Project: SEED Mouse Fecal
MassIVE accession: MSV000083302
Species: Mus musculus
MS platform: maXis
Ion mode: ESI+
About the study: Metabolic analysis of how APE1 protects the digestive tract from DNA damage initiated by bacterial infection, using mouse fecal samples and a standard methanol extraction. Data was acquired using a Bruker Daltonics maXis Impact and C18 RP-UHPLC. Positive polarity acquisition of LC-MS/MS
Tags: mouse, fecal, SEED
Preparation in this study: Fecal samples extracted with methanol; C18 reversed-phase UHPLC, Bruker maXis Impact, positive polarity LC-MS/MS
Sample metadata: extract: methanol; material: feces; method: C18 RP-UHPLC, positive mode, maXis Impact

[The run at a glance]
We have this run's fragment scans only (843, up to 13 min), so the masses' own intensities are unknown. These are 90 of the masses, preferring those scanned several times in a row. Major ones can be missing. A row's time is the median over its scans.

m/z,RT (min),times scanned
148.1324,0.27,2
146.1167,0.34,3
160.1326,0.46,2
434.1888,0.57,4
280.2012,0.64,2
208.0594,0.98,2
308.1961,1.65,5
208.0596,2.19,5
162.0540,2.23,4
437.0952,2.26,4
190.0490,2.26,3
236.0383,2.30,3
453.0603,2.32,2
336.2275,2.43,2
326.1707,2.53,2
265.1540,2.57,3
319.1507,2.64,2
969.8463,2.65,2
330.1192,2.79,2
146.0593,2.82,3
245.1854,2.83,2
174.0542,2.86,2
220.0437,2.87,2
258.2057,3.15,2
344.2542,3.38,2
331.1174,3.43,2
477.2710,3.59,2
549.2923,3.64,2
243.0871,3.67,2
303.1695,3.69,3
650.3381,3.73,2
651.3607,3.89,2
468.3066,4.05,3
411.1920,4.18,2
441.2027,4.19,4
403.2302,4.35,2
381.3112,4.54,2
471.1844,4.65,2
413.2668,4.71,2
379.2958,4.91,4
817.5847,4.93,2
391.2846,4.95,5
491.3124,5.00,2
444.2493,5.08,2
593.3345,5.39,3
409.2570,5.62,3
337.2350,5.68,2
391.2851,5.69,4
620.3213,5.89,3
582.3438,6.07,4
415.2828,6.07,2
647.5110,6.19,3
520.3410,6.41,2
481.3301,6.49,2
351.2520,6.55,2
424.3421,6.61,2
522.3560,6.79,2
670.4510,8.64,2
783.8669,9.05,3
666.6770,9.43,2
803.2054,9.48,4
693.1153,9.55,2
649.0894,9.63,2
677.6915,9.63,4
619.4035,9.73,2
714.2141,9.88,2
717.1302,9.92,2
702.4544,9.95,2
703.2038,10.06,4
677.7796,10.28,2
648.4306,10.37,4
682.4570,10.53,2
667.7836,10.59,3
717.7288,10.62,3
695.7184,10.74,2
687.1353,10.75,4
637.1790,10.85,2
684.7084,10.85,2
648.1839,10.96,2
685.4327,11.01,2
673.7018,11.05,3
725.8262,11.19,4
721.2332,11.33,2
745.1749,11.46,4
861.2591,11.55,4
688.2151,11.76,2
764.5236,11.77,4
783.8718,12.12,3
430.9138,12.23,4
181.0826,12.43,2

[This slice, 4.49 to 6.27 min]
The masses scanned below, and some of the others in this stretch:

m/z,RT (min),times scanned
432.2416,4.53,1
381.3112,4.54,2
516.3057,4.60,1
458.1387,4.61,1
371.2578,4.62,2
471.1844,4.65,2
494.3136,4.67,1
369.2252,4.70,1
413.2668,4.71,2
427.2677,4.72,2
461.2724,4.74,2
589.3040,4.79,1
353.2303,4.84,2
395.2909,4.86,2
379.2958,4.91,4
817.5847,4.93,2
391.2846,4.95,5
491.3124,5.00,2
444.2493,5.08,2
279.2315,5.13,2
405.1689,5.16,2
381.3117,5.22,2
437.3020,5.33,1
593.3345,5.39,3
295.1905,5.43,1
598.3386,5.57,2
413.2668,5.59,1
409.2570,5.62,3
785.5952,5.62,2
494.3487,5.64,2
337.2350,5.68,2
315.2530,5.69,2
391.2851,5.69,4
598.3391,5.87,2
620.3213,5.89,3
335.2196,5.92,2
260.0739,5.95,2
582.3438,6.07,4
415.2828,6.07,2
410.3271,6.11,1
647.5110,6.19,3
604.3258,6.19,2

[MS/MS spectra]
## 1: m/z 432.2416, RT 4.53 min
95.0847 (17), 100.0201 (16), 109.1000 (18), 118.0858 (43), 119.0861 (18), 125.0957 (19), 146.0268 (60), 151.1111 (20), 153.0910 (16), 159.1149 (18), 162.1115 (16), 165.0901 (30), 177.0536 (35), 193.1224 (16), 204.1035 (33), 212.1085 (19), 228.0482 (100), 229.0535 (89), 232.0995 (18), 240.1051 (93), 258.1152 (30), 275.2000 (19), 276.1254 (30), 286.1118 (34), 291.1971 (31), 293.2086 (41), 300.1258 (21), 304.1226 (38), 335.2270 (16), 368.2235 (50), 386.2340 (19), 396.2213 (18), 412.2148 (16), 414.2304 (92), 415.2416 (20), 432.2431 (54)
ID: Best ion formula, uncertain: C21H38NO6S+. A better scan would help confirm this.
Peak formulas, by exact mass: 432.2431 = C21H38NO6S+ (precursor); 414.2304 = C21H36NO5S+ (loss of H2O); 396.2213 = C21H34NO4S+ (loss of 2 H2O); 386.2340 = C20H36NO4S+ (loss of CH2O2); 368.2235 = C20H34NO3S+ (loss of CH2O2 + H2O); 304.1226 = C13H22NO5S+; 300.1258 = C14H22NO4S+; 293.2086 = C18H29O3+; 286.1118 = C13H20NO4S+; 276.1254 = C12H22NO4S+; 258.1152 = C12H20NO3S+; 240.1051 = C12H18NO2S+; 232.0995 = C10H18NO3S+; 229.0535 = C10H13O4S+; 204.1035 = C9H18NO2S+; 193.1224 = C12H17O2+; 177.0536 = C10H9O3+; 165.0901 = C10H13O2+; 162.1115 = C7H16NO3+; 159.1149 = C12H15+; 153.0910 = C9H13O2+; 151.1111 = C10H15O+; 146.0268 = C5H8NO2S+; 125.0957 = C8H13O+; 118.0858 = C5H12NO2+; 109.1000 = C8H13+; 100.0201 = C4H6NS+; 95.0847 = C7H11+

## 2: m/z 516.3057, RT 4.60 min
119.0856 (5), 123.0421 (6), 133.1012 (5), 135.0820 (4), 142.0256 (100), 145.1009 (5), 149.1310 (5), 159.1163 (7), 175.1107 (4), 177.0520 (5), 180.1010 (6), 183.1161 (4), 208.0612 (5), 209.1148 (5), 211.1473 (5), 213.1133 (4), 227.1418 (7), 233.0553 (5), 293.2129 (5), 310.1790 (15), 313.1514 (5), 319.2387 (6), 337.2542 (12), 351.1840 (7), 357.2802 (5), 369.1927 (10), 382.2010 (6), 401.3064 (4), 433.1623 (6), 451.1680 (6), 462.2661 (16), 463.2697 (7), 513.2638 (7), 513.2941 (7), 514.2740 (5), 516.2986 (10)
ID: By mass alone: 133.1012 C10H13+, 119.0856 C9H11+.

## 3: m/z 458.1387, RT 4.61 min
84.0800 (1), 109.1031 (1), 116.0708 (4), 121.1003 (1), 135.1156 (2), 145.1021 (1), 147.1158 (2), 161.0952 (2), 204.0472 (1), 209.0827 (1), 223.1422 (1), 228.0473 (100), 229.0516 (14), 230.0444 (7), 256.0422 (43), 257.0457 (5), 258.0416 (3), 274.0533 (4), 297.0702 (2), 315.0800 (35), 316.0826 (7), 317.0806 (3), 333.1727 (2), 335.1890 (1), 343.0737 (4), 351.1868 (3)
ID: Tentative formulas, best first: C22H24N3O6S+ 0.12.

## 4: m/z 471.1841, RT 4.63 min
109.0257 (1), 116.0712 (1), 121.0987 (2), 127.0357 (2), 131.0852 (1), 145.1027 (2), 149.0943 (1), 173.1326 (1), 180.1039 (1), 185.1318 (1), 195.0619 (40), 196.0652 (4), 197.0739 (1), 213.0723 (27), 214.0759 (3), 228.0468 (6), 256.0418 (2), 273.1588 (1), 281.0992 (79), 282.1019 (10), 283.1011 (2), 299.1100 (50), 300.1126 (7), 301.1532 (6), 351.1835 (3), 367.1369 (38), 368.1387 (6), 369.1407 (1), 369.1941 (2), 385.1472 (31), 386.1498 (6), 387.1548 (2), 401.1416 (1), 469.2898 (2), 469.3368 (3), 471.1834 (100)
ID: Likely CC(O)CC(=O)OC(C)CC(=O)OC(C)CC(=O)OC(C)CC(=O)OC(C)CC(=O)O (C20H32O11, [M+Na]+). Class: Carboxylic acids and derivatives.
Possible structures for C20H32O11 [M+Na]+ (probability): 76% CC(O)CC(=O)OC(C)CC(=O)OC(C)CC(=O)OC(C)CC(=O)OC(C)CC(=O)O; 24% other
Peak formulas, by exact mass: 471.1834 = C20H32NaO11+ (precursor); 213.0723 = C8H14NaO5+; 195.0619 = C8H12NaO4+

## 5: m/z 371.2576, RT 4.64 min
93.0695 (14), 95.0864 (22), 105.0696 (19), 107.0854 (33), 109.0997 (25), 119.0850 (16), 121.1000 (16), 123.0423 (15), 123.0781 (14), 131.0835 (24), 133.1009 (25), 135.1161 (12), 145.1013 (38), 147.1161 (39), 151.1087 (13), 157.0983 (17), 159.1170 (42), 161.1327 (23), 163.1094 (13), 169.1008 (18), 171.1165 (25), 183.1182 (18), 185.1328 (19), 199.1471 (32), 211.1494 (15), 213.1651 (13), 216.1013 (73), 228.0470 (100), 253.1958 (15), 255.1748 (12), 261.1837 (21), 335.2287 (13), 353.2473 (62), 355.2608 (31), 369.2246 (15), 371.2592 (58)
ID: C24H35O3+; most likely C24H38O5 as [M+H-2H2O]+. No structure assigned.
Possible structures for C24H38O5 [M+H-2H2O]+ (probability): 13% 3-Dehydrocholic acid, CC(CCC(=O)O)C1CCC2C3C(O)CC4CC(=O)CCC4(C)C3CC(O)C12C; 4% CC(CCC(=O)O)C1CCC2C3C(O)CC4CC(O)CCC4(C)C3C(=O)CC12C; 83% other
Peak formulas, by exact mass: 371.2592 = C24H35O3+ (precursor); 353.2473 = C24H33O2+ (loss of H2O); 261.1837 = C17H25O2+; 255.1748 = C18H23O+; 253.1958 = C19H25+; 213.1651 = C16H21+; 211.1494 = C16H19+; 199.1471 = C15H19+; 185.1328 = C14H17+; 171.1165 = C13H15+; 169.1008 = C13H13+; 163.1094 = C11H15O+; 161.1327 = C12H17+; 159.1170 = C12H15+; 147.1161 = C11H15+; 145.1013 = C11H13+; 135.1161 = C10H15+; 133.1009 = C10H13+; 131.0835 = C10H11+; 121.1000 = C9H13+; 119.0850 = C9H11+; 109.0997 = C8H13+; 107.0854 = C8H11+; 105.0696 = C8H9+; 95.0864 = C7H11+; 93.0695 = C7H9+

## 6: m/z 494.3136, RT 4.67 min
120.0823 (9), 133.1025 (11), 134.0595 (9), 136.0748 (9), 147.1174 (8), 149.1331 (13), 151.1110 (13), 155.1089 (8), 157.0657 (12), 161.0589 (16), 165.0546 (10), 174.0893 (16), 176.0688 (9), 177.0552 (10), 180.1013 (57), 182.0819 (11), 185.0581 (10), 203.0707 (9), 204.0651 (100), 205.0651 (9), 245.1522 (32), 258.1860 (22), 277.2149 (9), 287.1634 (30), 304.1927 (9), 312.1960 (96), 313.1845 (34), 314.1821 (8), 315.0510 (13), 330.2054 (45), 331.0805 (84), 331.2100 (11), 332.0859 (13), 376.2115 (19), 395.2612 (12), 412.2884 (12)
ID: C27H44NO7+; most likely C27H43NO7 as [M+H]+. No structure assigned. A better scan would help confirm this.
Peak formulas, by exact mass: 376.2115 = C21H30NO5+; 330.2054 = C20H28NO3+; 304.1927 = C18H26NO3+; 287.1634 = C18H23O3+; 277.2149 = C18H29O2+; 258.1860 = C17H24NO+; 245.1522 = C16H21O2+; 205.0651 = C15H9O+; 204.0651 = C11H10NO3+; 203.0707 = C12H11O3+; 185.0581 = C12H9O2+; 182.0819 = C9H12NO3+; 180.1013 = C10H14NO2+; 177.0552 = C10H9O3+; 176.0688 = C10H10NO2+; 174.0893 = C11H12NO+; 165.0546 = C9H9O3+; 161.0589 = C10H9O2+; 157.0657 = C11H9O+; 151.1110 = C10H15O+; 149.1331 = C11H17+; 147.1174 = C11H15+; 136.0748 = C8H10NO+; 134.0595 = C8H8NO+

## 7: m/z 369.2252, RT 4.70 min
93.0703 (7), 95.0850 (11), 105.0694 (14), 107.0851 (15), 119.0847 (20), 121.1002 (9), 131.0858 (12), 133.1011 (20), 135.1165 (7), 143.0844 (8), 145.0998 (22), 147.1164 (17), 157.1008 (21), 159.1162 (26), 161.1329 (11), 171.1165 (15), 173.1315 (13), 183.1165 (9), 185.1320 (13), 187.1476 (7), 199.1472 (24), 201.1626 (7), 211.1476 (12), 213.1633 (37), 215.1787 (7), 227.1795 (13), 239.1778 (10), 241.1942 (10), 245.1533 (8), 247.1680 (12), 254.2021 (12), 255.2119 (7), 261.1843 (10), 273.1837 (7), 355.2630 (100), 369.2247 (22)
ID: Best ion formula, uncertain: C20H33O6+. Another ion of the same compound would help confirm this.
Peak formulas, by exact mass: 369.2247 = C20H33O6+ (precursor); 273.1837 = C18H25O2+; 261.1843 = C17H25O2+; 255.2119 = C19H27+; 247.1680 = C16H23O2+; 241.1942 = C18H25+; 239.1778 = C18H23+; 227.1795 = C17H23+; 215.1787 = C16H23+; 201.1626 = C15H21+; 199.1472 = C15H19+; 187.1476 = C14H19+; 185.1320 = C14H17+; 183.1165 = C14H15+; 173.1315 = C13H17+; 171.1165 = C13H15+; 161.1329 = C12H17+; 159.1162 = C12H15+; 157.1008 = C12H13+; 147.1164 = C11H15+; 145.0998 = C11H13+; 143.0844 = C11H11+; 135.1165 = C10H15+; 133.1011 = C10H13+; 131.0858 = C10H11+; 121.1002 = C9H13+; 119.0847 = C9H11+; 107.0851 = C8H11+; 105.0694 = C8H9+; 95.0850 = C7H11+; 93.0703 = C7H9+

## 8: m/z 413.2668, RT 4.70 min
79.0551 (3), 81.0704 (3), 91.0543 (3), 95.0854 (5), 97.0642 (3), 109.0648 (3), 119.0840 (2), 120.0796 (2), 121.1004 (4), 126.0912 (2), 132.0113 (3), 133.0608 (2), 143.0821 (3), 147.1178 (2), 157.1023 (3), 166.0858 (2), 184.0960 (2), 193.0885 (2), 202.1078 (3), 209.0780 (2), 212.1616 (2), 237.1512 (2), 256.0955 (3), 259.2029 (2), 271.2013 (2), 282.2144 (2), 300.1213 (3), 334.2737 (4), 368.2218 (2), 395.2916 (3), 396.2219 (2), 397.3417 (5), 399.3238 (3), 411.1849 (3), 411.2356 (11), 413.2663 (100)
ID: By mass alone: 91.0543 C7H7+, 81.0704 C6H9+, 79.0551 C6H7+. Often a marker: 91.0543 (benzyl or tropylium); isomers are possible.

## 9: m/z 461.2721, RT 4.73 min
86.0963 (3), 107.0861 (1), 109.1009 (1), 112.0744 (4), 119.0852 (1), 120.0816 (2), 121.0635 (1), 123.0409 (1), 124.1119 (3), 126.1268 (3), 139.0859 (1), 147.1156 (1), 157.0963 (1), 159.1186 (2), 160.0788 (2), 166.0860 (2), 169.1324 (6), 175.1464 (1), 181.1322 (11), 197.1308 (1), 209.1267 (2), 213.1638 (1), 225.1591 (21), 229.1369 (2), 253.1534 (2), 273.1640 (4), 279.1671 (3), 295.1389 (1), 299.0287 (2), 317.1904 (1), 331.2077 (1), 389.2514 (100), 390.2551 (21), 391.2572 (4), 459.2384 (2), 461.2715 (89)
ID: C21H42NaO9+; most likely C21H42O9 as [M+Na]+. No structure assigned. A better scan would help confirm this.
Possible structures for C21H42O9 [M+Na]+ (probability): 35% CCCCCCOCCOCCOCCOCCOCCOCCOCCC(=O)O; 15% CC(O)COC(C)COC(C)COC(C)COC(C)COC(C)COCCC(=O)O; 50% other

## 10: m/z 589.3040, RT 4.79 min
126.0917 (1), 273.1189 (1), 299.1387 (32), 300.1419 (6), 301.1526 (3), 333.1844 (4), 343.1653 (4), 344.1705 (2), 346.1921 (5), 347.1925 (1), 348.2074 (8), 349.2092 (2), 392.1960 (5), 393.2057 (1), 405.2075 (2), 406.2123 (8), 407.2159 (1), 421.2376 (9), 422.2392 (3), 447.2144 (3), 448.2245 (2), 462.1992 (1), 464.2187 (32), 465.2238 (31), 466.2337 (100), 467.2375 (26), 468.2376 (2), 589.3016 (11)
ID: C33H41N4O6+; most likely C33H40N4O6 as [M+H]+. No structure assigned.
Possible structures for C33H40N4O6 [M+H]+ (probability): 13% CC=C1C(=CC2=NC(=Cc3[nH]c(CC4NC(=O)C(CC)=C4C)c(C)c3CCC(=O)O)C(CCC(=O)O)=C2C)NC(=O)C1C (in silico); 87% other
Peak formulas, by exact mass: 589.3016 = C33H41N4O6+ (precursor); 465.2238 = C28H33O6+; 348.2074 = C22H26N3O+; 333.1844 = C23H25O2+

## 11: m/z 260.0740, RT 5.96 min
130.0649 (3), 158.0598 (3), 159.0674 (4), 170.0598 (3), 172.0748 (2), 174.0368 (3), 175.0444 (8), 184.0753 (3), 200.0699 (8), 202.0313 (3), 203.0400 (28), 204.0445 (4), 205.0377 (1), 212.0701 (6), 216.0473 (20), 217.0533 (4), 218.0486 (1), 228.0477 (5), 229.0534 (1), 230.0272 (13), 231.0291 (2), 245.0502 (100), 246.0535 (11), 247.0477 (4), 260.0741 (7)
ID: C14H14NO2S+; most likely C14H13NO2S as [M+H]+. No structure assigned.
Peak formulas, by exact mass: 260.0741 = C14H14NO2S+ (precursor); 230.0272 = C12H8NO2S+ (loss of C2H6); 228.0477 = C13H10NOS+ (loss of CH4O); 216.0473 = C12H10NOS+ (loss of C2H4O); 212.0701 = C13H10NO2+ (loss of CH4S); 200.0699 = C12H10NO2+ (loss of C2H4S)

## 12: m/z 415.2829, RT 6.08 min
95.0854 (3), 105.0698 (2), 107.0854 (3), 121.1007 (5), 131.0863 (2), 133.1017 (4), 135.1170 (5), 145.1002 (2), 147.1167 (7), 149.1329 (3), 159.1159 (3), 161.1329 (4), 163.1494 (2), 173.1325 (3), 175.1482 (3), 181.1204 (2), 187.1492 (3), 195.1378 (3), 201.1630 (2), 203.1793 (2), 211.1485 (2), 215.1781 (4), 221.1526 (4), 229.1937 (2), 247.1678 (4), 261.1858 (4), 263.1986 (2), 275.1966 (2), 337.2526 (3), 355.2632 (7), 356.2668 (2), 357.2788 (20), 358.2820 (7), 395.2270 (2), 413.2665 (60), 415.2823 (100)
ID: Composition C24H40NaO4+; not identified further.

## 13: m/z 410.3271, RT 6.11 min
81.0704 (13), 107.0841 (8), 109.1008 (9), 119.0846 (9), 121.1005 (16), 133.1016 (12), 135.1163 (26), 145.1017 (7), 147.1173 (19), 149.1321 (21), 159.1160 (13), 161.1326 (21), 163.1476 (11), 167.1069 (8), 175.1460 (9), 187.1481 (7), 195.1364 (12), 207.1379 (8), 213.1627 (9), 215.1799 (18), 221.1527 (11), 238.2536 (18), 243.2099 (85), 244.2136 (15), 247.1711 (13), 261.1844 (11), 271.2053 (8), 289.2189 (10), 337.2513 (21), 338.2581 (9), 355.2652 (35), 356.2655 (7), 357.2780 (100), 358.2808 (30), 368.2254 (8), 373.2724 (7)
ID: Likely Deoxycholic acid, CC(CCC(=O)O)C1CCC2C3CCC4CC(O)CCC4(C)C3CC(O)C12C or a close isomer (C24H40O4, [M+NH4]+).
Possible structures for C24H40O4 [M+NH4]+ (probability): 39% Deoxycholic acid, CC(CCC(=O)O)C1CCC2C3CCC4CC(O)CCC4(C)C3CC(O)C12C; 8% Hyodeoxycholic acid, CC(CCC(=O)O)C1CCC2C3CC(O)C4CC(O)CCC4(C)C3CCC12C; 8% ChenoDeoxyCholic acid, CC(CCC(=O)O)C1CCC2C3C(O)CC4CC(O)CCC4(C)C3CCC12C; 4% CC(CCC(=O)O)C1CCC2C3CCC4CC(O)CCC4(C)C3C(O)CC12C; 4% 11beta,12beta-Dihydroxy-5beta-cholan-24-oic Acid, CC(CCC(=O)O)C1CCC2C3CCC4CCCCC4(C)C3C(O)C(O)C12C; 37% other
Peak formulas, by exact mass: 357.2780 = C24H37O2+ (loss of 2 H2O + NH3); 238.2536 = C16H32N+; 221.1527 = C14H21O2+; 215.1799 = C16H23+; 213.1627 = C16H21+; 207.1379 = C13H19O2+; 195.1364 = C12H19O2+; 187.1481 = C14H19+; 175.1460 = C13H19+; 167.1069 = C10H15O2+; 163.1476 = C12H19+; 161.1326 = C12H17+; 159.1160 = C12H15+; 149.1321 = C11H17+; 147.1173 = C11H15+; 145.1017 = C11H13+; 135.1163 = C10H15+; 133.1016 = C10H13+; 121.1005 = C9H13+; 119.0846 = C9H11+; 109.1008 = C8H13+; 107.0841 = C8H11+; 81.0704 = C6H9+

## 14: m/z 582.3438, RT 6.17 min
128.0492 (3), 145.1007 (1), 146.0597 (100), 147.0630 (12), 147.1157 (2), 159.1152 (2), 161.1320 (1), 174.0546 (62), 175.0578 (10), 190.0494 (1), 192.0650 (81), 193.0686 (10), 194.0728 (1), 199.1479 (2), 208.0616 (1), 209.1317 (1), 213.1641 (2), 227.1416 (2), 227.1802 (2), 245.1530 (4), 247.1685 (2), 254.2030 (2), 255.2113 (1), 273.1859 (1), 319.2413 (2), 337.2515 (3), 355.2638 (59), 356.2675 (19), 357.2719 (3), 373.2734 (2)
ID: Best ion formula, uncertain: C34H48NO7+. Another ion of the same compound would help confirm this.
Peak formulas, by exact mass: 355.2638 = C24H35O2+; 245.1530 = C16H21O2+; 192.0650 = C10H10NO3+; 174.0546 = C10H8NO2+; 146.0597 = C9H8NO+

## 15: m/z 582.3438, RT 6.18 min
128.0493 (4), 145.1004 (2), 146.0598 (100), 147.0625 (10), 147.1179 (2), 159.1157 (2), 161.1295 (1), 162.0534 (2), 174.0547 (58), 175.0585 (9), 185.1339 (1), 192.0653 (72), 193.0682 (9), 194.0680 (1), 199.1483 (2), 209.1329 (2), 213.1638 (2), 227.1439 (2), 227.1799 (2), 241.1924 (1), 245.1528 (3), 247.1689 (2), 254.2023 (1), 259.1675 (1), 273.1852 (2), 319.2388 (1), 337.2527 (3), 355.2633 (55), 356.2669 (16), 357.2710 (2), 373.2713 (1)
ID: Tentative formulas, best first: C34H48NO7+ 0.24. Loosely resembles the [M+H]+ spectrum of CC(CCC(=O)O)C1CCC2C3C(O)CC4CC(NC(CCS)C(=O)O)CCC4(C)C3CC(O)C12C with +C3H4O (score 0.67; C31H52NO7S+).

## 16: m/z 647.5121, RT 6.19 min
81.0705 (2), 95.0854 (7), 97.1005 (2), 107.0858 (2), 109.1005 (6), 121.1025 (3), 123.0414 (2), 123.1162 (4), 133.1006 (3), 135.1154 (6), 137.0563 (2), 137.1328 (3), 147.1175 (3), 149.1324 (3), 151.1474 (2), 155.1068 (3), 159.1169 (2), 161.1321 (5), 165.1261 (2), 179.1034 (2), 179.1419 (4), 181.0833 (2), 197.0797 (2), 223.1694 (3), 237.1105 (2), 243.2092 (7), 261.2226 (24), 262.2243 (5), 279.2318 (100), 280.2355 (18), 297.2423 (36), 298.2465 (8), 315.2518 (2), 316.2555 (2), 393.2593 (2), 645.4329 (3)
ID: Best ion formula, uncertain: C36H71O9+.
Peak formulas, by exact mass: 297.2423 = C18H33O3+; 279.2318 = C18H31O2+; 261.2226 = C18H29O+; 243.2092 = C18H27+; 161.1321 = C12H17+; 135.1154 = C10H15+; 123.1162 = C9H15+; 109.1005 = C8H13+; 95.0854 = C7H11+

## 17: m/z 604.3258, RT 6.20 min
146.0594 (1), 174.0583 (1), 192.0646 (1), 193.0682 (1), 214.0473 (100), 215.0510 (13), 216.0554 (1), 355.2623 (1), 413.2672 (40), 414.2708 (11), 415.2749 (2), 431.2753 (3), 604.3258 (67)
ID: Best ion formula, uncertain: C34H47NNaO7+.
Possible structures for C34H47NO7 [M+Na]+ (probability): 23% CC(CCC(=O)O)C1CCC2C3C(O)CC4CC(OC(=O)CC5C(=O)Nc6ccccc65)CCC4(C)C3CC(O)C12C (in silico); 77% other

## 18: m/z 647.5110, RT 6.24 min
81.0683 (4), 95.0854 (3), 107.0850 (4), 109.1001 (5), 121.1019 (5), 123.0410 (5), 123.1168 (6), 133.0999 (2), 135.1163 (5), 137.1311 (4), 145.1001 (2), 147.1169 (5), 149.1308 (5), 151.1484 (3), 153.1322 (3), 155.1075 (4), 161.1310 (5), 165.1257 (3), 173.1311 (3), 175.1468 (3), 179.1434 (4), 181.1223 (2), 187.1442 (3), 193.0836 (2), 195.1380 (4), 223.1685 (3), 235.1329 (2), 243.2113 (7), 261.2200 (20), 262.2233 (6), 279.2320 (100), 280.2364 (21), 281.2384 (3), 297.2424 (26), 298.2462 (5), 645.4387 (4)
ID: Best ion formula, uncertain: C36H71O9+.
Peak formulas, by exact mass: 297.2424 = C18H33O3+; 279.2320 = C18H31O2+; 261.2200 = C18H29O+; 243.2113 = C18H27+; 161.1310 = C12H17+; 155.1075 = C9H15O2+; 149.1308 = C11H17+; 147.1169 = C11H15+; 135.1163 = C10H15+; 123.1168 = C9H15+; 121.1019 = C9H13+; 109.1001 = C8H13+

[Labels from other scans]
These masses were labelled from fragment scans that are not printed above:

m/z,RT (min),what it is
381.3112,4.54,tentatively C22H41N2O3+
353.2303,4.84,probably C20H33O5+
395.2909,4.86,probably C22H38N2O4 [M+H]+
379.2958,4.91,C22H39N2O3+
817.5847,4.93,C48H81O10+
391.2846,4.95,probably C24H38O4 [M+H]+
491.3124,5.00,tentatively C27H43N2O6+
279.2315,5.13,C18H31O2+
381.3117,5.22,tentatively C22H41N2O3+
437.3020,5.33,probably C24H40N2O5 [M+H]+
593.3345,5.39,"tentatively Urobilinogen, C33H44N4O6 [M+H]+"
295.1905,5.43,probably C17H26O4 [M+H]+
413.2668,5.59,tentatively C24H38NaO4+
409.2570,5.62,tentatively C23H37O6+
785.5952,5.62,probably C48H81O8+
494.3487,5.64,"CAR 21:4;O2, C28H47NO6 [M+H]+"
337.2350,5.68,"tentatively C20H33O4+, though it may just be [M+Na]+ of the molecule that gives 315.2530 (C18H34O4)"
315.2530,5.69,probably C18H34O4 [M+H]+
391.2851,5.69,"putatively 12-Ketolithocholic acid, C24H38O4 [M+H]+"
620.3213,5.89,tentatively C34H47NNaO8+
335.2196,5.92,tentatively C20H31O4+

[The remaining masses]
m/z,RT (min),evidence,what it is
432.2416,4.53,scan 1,tentatively C21H38NO6S+
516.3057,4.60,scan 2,no label
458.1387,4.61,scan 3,no label
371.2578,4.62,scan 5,probably C24H38O5 [M+H-2H2O]+
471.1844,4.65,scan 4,"likely CC(O)CC(=O)OC(C)CC(=O)OC(C)CC(=O)OC(C)CC(=O)OC(C)CC(=O)O, C20H32O11 [M+Na]+"
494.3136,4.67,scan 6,probably C27H43NO7 [M+H]+
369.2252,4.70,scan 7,tentatively C20H33O6+
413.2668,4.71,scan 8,no label
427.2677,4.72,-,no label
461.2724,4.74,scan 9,probably C21H42O9 [M+Na]+
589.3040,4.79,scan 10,probably C33H40N4O6 [M+H]+
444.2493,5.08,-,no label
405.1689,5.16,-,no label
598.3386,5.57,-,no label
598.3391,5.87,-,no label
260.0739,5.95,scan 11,probably C14H13NO2S [M+H]+
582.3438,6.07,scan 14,tentatively C34H48NO7+
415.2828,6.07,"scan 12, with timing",probably [M+Na]+ of the molecule that gives 410.3271 (likely Deoxycholic acid or an isomer)
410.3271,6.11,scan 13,"likely Deoxycholic acid or an isomer, C24H40O4 [M+NH4]+"
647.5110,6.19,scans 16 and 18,tentatively C36H71O9+
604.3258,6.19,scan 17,tentatively C34H47NNaO7+

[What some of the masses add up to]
- At 6.11 min, 2 masses probably come from one molecule, likely Deoxycholic acid or an isomer (C24H40O4): 410.3271 [M+NH4]+ and 415.2828 [M+Na]+.